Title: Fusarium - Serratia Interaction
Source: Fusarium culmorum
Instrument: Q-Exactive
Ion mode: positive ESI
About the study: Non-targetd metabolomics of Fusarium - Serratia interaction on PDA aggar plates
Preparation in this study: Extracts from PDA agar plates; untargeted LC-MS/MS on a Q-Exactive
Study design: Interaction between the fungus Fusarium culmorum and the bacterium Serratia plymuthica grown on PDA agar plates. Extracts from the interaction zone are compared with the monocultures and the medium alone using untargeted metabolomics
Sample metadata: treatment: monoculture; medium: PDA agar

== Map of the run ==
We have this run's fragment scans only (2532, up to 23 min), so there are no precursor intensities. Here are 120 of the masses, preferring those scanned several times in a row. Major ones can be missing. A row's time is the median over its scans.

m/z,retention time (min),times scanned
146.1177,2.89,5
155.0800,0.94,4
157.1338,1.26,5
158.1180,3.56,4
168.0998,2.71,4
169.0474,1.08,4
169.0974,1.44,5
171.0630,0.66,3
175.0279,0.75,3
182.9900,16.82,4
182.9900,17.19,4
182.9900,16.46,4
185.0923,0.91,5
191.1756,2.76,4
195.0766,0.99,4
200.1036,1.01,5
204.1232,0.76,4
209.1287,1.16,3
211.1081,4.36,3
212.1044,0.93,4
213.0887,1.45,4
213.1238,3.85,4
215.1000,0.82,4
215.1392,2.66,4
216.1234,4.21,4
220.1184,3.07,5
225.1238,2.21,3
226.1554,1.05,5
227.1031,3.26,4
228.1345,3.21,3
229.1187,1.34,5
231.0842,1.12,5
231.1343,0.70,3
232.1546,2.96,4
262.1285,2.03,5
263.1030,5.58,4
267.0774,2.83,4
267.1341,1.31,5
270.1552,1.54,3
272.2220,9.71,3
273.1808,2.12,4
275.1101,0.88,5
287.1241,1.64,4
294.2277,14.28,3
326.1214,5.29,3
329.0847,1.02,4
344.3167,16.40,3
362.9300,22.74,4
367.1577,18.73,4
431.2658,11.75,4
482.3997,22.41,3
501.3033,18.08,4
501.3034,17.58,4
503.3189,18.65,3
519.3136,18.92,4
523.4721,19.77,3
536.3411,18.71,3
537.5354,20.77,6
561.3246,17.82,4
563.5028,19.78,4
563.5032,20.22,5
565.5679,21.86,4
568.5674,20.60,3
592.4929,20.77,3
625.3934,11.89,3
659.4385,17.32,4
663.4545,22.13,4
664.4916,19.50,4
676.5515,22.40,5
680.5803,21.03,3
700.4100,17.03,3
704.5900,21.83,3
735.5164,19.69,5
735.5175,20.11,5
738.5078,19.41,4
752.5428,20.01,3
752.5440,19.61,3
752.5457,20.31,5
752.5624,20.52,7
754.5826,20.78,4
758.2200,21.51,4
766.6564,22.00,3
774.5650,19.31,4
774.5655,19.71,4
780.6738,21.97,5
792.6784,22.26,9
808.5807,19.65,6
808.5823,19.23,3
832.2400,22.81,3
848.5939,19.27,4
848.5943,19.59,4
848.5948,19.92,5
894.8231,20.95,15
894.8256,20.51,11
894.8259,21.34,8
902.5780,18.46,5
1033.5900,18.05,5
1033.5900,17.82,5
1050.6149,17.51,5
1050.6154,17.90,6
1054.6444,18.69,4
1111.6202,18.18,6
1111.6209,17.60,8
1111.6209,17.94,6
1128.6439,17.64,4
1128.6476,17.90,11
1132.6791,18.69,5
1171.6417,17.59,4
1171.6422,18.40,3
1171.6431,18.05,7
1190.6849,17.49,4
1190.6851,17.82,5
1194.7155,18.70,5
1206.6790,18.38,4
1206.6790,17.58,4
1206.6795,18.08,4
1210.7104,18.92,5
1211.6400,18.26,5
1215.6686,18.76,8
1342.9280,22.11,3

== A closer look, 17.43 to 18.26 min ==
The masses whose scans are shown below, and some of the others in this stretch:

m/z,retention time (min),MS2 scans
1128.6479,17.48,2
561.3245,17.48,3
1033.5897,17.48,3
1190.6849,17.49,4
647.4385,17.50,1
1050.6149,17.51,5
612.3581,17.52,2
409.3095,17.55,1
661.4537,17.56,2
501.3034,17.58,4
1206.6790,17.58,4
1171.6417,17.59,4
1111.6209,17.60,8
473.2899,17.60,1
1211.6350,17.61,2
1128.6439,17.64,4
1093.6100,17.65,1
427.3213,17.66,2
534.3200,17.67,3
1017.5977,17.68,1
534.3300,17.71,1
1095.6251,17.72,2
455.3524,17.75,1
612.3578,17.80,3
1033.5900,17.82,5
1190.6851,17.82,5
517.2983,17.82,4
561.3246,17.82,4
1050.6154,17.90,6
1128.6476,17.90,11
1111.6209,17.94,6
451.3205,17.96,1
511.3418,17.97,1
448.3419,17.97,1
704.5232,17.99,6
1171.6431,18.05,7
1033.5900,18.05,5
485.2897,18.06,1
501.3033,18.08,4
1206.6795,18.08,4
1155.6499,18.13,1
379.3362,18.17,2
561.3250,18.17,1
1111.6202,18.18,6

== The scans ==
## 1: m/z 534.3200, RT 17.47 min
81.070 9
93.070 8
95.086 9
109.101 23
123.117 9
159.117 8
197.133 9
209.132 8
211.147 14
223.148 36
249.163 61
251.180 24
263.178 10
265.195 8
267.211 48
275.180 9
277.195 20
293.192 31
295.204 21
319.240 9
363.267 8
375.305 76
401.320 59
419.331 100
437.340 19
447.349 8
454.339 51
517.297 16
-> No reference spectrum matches. Tentative formulas, best first: C29H48N3O2S2+ 0.10. Small ions: 159.117 C12H15+, 123.117 C9H15+, 109.101 C8H13+, 95.086 C7H11+, 93.070 C7H9+, 81.070 C6H9+.

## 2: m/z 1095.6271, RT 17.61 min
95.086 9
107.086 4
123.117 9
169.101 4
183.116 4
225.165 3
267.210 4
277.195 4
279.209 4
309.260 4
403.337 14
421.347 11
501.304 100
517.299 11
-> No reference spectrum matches. Formula: undetermined. Small ions: 123.117 C9H15+, 95.086 C7H11+.

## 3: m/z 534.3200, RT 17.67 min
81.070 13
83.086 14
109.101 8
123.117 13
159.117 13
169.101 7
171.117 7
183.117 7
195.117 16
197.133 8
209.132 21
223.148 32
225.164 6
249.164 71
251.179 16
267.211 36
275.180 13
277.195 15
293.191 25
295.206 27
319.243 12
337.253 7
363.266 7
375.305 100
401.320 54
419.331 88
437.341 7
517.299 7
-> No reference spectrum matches. Tentative formulas, best first: C33H44NO5+ 0.11. Small ions: 171.117 C13H15+, 169.101 C13H13+, 159.117 C12H15+, 123.117 C9H15+, 109.101 C8H13+, 83.086 C6H11+, 81.070 C6H9+.

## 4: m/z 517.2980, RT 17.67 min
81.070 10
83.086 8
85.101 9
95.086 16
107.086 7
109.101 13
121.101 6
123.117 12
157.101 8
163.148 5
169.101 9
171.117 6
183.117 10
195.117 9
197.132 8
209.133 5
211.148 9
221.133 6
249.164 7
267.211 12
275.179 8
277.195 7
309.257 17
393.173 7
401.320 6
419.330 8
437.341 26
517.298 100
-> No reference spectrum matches. Tentative formulas, best first: C30H45O5S+ 0.74. If C30H45O5S+: assigned ions: 437.341 C30H45O2+, 419.330 C30H43O+, 393.173 C21H29O5S+, 309.257 C23H33+, 277.195 C21H25+, 275.179 C21H23+, 267.211 C20H27+, 249.164 C19H21+, 221.133 C17H17+, 211.148 C16H19+, 209.133 C16H17+, 197.132 C15H17+, 195.117 C15H15+, 183.117 C14H15+, 171.117 C13H15+, 169.101 C13H13+, 163.148 C12H19+, 157.101 C12H13+, 123.117 C9H15+, 121.101 C9H13+, 109.101 C8H13+, 107.086 C8H11+, 95.086 C7H11+, 85.101 C6H13+, 83.086 C6H11+, 81.070 C6H9+. Neutral losses: SO3 to 437.341.

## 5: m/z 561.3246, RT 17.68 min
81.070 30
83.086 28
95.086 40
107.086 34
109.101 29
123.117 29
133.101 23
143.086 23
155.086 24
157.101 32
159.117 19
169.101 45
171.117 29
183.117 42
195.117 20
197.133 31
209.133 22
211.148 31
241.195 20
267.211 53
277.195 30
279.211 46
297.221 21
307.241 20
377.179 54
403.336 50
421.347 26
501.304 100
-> Best ion formula, uncertain: C32H49O6S+.
Fragment ions: m/z 501.304 C30H45O4S+ loss of C2H4O2; m/z 421.347 C30H45O+ loss of C2H4O5S; m/z 403.336 C30H43+ loss of C2H6O6S; m/z 377.179 C21H29O4S+ loss of C11H20O2; m/z 307.241 C23H31+; m/z 297.221 C21H29O+; m/z 279.211 C21H27+; m/z 277.195 C21H25+; m/z 267.211 C20H27+; m/z 241.195 C18H25+; m/z 211.148 C16H19+; m/z 209.133 C16H17+; m/z 197.133 C15H17+; m/z 195.117 C15H15+; m/z 183.117 C14H15+; m/z 171.117 C13H15+; m/z 169.101 C13H13+; m/z 159.117 C12H15+; m/z 157.101 C12H13+; m/z 155.086 C12H11+; m/z 143.086 C11H11+; m/z 133.101 C10H13+; m/z 123.117 C9H15+; m/z 109.101 C8H13+; m/z 107.086 C8H11+; m/z 95.086 C7H11+; m/z 83.086 C6H11+; m/z 81.070 C6H9+
Ranked candidates for C32H50O7S [M+H-H2O]+: C=C(CCC(C)C1CC=C2C3=C(C(O)C(OC(C)=O)C21C)C1(C)CCC(OS(=O)(=O)O)C(C)(C)C1CC3)C(C)C, p=0.11; something else, p=0.89

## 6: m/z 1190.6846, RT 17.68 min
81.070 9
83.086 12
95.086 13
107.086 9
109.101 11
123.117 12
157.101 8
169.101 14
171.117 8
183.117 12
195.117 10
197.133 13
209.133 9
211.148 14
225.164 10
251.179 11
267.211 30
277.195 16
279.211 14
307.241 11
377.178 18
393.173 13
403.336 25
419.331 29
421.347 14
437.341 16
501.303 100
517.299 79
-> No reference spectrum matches. Formula: undetermined. Small ions: 171.117 C13H15+, 169.101 C13H13+, 157.101 C12H13+, 123.117 C9H15+, 109.101 C8H13+, 107.086 C8H11+, 95.086 C7H11+, 83.086 C6H11+, 81.070 C6H9+.

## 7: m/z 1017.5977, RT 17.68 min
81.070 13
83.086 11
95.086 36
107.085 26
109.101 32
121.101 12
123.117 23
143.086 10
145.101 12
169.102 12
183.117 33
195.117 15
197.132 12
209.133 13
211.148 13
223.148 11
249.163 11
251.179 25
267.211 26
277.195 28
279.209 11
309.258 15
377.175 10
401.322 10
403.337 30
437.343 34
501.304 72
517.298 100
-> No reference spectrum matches. Formula: undetermined. Small ions: 145.101 C11H13+, 143.086 C11H11+, 123.117 C9H15+, 121.101 C9H13+, 109.101 C8H13+, 107.085 C8H11+, 95.086 C7H11+, 83.086 C6H11+, 81.070 C6H9+.

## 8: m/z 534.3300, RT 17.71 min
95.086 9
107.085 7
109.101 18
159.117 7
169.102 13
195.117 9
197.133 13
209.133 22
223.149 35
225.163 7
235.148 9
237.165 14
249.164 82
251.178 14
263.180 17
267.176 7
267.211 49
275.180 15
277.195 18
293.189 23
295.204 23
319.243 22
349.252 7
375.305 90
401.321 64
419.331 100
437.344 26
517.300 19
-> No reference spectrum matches. Formula: undetermined. Small ions: 169.102 C13H13+, 159.117 C12H15+, 109.101 C8H13+, 107.085 C8H11+, 95.086 C7H11+.

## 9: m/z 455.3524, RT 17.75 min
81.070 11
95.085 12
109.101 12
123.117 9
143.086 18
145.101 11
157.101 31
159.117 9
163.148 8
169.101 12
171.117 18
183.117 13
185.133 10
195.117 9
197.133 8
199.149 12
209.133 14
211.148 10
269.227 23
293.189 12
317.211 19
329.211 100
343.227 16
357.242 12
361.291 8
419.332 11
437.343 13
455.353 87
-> Ion formula C30H47O3+; adduct and structure open.
Fragment ions: m/z 455.353 C30H47O3+ precursor; m/z 437.343 C30H45O2+ loss of H2O; m/z 419.332 C30H43O+ loss of 2 H2O; m/z 357.242 C23H33O3+ loss of C7H14; m/z 343.227 C22H31O3+ loss of C8H16; m/z 329.211 C21H29O3+ loss of C9H18; m/z 317.211 C20H29O3+ loss of C10H18; m/z 269.227 C20H29+ loss of C10H18O3; m/z 211.148 C16H19+; m/z 209.133 C16H17+; m/z 199.149 C15H19+; m/z 197.133 C15H17+; m/z 195.117 C15H15+; m/z 185.133 C14H17+; m/z 183.117 C14H15+; m/z 171.117 C13H15+; m/z 169.101 C13H13+; m/z 163.148 C12H19+; m/z 159.117 C12H15+; m/z 157.101 C12H13+; m/z 145.101 C11H13+; m/z 143.086 C11H11+; m/z 123.117 C9H15+; m/z 109.101 C8H13+; m/z 95.085 C7H11+; m/z 81.070 C6H9+

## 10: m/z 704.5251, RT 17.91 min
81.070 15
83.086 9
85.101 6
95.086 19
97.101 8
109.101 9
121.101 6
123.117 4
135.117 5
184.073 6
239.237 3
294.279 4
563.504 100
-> Ion formula C38H75NO8P+; adduct and structure open. Likely class: Glycerophospholipids.
Fragment ions: m/z 563.504 C36H67O4+ loss of C2H8NO4P; m/z 294.279 C19H36NO+; m/z 184.073 C5H15NO4P+; m/z 135.117 C10H15+; m/z 121.101 C9H13+; m/z 109.101 C8H13+; m/z 97.101 C7H13+; m/z 95.086 C7H11+; m/z 85.101 C6H13+; m/z 83.086 C6H11+; m/z 81.070 C6H9+

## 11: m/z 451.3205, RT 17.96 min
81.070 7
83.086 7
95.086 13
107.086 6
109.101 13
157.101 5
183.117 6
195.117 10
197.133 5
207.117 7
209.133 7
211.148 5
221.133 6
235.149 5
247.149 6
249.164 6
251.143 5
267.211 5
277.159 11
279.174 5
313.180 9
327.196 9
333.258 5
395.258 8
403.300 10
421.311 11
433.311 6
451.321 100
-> Ion formula C30H43O3+; adduct and structure open.
Fragment ions: m/z 451.321 C30H43O3+ precursor; m/z 433.311 C30H41O2+ loss of H2O; m/z 421.311 C29H41O2+ loss of CH2O; m/z 403.300 C29H39O+ loss of CH4O2; m/z 395.258 C26H35O3+ loss of C4H8; m/z 333.258 C25H33+ loss of C5H10O3; m/z 327.196 C21H27O3+ loss of C9H16; m/z 313.180 C20H25O3+ loss of C10H18; m/z 279.174 C20H23O+ loss of C10H20O2; m/z 277.159 C20H21O+ loss of C10H22O2; m/z 267.211 C20H27+ loss of C10H16O3; m/z 251.143 C18H19O+; m/z 249.164 C19H21+; m/z 247.149 C19H19+; m/z 235.149 C18H19+; m/z 221.133 C17H17+; m/z 211.148 C16H19+; m/z 209.133 C16H17+; m/z 207.117 C16H15+; m/z 197.133 C15H17+; m/z 195.117 C15H15+; m/z 183.117 C14H15+; m/z 157.101 C12H13+; m/z 109.101 C8H13+; m/z 107.086 C8H11+; m/z 95.086 C7H11+; m/z 83.086 C6H11+; m/z 81.070 C6H9+

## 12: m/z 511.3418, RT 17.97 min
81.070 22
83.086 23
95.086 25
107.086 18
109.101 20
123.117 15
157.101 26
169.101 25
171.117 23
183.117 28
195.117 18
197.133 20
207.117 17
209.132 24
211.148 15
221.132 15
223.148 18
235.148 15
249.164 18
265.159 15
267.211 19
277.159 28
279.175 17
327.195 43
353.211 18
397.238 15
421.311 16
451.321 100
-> Best ion formula, uncertain: C32H47O5+.
Fragment ions: m/z 451.321 C30H43O3+ loss of C2H4O2; m/z 421.311 C29H41O2+ loss of C3H6O3; m/z 397.238 C25H33O4+ loss of C7H14O; m/z 353.211 C23H29O3+ loss of C9H18O2; m/z 327.195 C21H27O3+ loss of C11H20O2; m/z 279.175 C20H23O+; m/z 277.159 C20H21O+; m/z 267.211 C20H27+; m/z 265.159 C19H21O+; m/z 249.164 C19H21+; m/z 235.148 C18H19+; m/z 223.148 C17H19+; m/z 221.132 C17H17+; m/z 211.148 C16H19+; m/z 209.132 C16H17+; m/z 207.117 C16H15+; m/z 197.133 C15H17+; m/z 195.117 C15H15+; m/z 183.117 C14H15+; m/z 171.117 C13H15+; m/z 169.101 C13H13+; m/z 157.101 C12H13+; m/z 123.117 C9H15+; m/z 109.101 C8H13+; m/z 107.086 C8H11+; m/z 95.086 C7H11+; m/z 83.086 C6H11+; m/z 81.070 C6H9+

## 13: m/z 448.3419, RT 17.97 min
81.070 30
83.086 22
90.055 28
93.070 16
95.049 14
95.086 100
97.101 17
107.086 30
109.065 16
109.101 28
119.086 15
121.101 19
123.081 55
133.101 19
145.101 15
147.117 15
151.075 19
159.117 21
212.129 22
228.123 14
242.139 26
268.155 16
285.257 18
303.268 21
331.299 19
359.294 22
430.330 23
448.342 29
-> Ion formula C27H46NO4+; adduct and structure open.
Fragment ions: m/z 448.342 C27H46NO4+ precursor; m/z 359.294 C24H39O2+ loss of C3H7NO2; m/z 331.299 C23H39O+ loss of C4H7NO3; m/z 303.268 C21H35O+ loss of C6H11NO3; m/z 285.257 C21H33+ loss of C6H13NO4; m/z 268.155 C14H22NO4+ loss of C13H24; m/z 242.139 C12H20NO4+; m/z 228.123 C11H18NO4+; m/z 212.129 C11H18NO3+; m/z 159.117 C12H15+; m/z 151.075 C9H11O2+; m/z 147.117 C11H15+; m/z 145.101 C11H13+; m/z 133.101 C10H13+; m/z 123.081 C8H11O+; m/z 121.101 C9H13+; m/z 119.086 C9H11+; m/z 109.101 C8H13+; m/z 109.065 C7H9O+; m/z 107.086 C8H11+; m/z 97.101 C7H13+; m/z 95.086 C7H11+; m/z 95.049 C6H7O+; m/z 93.070 C7H9+; m/z 90.055 C3H8NO2+; m/z 83.086 C6H11+; m/z 81.070 C6H9+

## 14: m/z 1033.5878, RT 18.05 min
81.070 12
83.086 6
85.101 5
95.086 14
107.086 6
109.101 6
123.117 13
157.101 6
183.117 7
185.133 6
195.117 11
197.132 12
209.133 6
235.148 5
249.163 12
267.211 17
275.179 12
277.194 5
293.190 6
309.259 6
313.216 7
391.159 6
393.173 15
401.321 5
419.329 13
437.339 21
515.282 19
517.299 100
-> Possibly a dimer of the ion at 517.299. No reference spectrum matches. Formula: undetermined. Small ions: 157.101 C12H13+, 123.117 C9H15+, 109.101 C8H13+, 107.086 C8H11+, 95.086 C7H11+, 85.101 C6H13+, 83.086 C6H11+, 81.070 C6H9+.

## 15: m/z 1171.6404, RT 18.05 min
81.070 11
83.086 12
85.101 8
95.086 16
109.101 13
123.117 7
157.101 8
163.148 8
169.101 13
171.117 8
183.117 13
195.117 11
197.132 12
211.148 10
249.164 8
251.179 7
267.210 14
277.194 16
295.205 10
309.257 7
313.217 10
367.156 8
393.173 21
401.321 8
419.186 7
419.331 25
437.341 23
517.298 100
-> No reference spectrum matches. Formula: undetermined. Small ions: 171.117 C13H15+, 169.101 C13H13+, 163.148 C12H19+, 157.101 C12H13+, 123.117 C9H15+, 109.101 C8H13+, 95.086 C7H11+, 85.101 C6H13+, 83.086 C6H11+, 81.070 C6H9+.

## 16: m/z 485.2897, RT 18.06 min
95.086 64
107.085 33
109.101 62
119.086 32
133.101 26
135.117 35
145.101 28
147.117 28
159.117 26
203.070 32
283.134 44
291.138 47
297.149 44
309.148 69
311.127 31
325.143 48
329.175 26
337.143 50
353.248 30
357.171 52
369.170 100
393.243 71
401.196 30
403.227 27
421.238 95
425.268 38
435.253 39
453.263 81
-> Best ion formula, uncertain: C29H41O6+.
Fragment ions: m/z 453.263 C28H37O5+ loss of CH4O; m/z 435.253 C28H35O4+; m/z 425.268 C27H37O4+ loss of C2H4O2; m/z 421.238 C27H33O4+; m/z 403.227 C27H31O3+; m/z 401.196 C23H29O6+ loss of C6H12; m/z 393.243 C26H33O3+ loss of C3H8O3; m/z 369.170 C22H25O5+ loss of C7H16O; m/z 357.171 C21H25O5+ loss of C8H16O; m/z 353.248 C24H33O2+ loss of C5H8O4; m/z 329.175 C20H25O4+ loss of C9H16O2; m/z 325.143 C20H21O4+ loss of C9H20O2; m/z 311.127 C19H19O4+ loss of C10H22O2; m/z 309.148 C20H21O3+ loss of C9H20O3; m/z 297.149 C19H21O3+ loss of C10H20O3; m/z 283.134 C18H19O3+; m/z 203.070 C12H11O3+; m/z 159.117 C12H15+; m/z 147.117 C11H15+; m/z 145.101 C11H13+; m/z 135.117 C10H15+; m/z 133.101 C10H13+; m/z 119.086 C9H11+; m/z 109.101 C8H13+; m/z 107.085 C8H11+; m/z 95.086 C7H11+

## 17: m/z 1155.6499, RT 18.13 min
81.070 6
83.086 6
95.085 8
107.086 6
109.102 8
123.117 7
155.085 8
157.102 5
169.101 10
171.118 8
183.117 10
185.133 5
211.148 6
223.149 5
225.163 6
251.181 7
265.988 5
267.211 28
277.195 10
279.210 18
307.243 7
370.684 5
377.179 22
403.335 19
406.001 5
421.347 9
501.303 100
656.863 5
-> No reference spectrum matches. Formula: undetermined. Small ions: 171.118 C13H15+, 169.101 C13H13+, 157.102 C12H13+, 123.117 C9H15+, 109.102 C8H13+, 107.086 C8H11+, 95.085 C7H11+, 83.086 C6H11+, 81.070 C6H9+.

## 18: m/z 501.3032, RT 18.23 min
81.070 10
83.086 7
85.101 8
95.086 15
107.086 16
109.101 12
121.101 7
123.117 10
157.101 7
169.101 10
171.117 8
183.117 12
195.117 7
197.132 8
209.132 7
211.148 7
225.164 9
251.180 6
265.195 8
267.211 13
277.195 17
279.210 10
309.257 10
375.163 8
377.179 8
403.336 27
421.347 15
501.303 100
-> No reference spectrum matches. Tentative formulas, best first: C30H45O4S+ 0.20. Neutral losses: SO3 to 421.347. Small ions: 171.117 C13H15+, 169.101 C13H13+, 157.101 C12H13+, 123.117 C9H15+, 121.101 C9H13+, 109.101 C8H13+, 107.086 C8H11+, 95.086 C7H11+, 85.101 C6H13+, 83.086 C6H11+, 81.070 C6H9+.

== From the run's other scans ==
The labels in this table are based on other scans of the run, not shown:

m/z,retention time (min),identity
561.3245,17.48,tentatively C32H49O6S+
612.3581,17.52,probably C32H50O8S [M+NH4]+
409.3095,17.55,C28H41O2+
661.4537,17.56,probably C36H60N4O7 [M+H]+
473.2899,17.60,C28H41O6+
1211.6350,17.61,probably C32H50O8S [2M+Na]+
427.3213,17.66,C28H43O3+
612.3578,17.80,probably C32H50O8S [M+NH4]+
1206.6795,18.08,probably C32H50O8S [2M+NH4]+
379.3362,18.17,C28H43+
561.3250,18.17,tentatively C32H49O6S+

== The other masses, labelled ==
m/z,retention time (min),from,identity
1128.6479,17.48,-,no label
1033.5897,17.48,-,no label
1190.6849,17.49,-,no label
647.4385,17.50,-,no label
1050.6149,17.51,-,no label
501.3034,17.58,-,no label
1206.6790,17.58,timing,probably [2M+NH4]+ of the molecule that gives 612.3581 (C32H50O8S)
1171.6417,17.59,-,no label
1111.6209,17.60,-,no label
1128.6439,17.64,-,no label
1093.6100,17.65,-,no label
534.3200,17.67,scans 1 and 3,no label
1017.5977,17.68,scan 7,no label
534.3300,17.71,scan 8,no label
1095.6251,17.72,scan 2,no label
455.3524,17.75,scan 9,C30H47O3+
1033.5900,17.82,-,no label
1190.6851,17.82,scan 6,no label
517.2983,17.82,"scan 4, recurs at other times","no label (perhaps background, or a peak's tail)"
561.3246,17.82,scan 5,tentatively C32H49O6S+
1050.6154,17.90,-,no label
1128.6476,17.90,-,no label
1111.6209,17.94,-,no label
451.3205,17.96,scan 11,C30H43O3+
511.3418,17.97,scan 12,tentatively C32H47O5+
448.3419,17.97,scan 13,C27H46NO4+
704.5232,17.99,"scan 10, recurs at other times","C38H75NO8P+ (perhaps background, or a peak's tail)"
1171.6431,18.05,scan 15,no label
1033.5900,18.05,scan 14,no label
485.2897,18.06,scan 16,tentatively C29H41O6+
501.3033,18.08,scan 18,no label
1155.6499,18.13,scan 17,no label
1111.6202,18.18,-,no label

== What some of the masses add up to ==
- At 17.52 min, 2 masses probably come from one molecule, C32H50O8S: 612.3581 [M+NH4]+ and 1206.6790 [2M+NH4]+.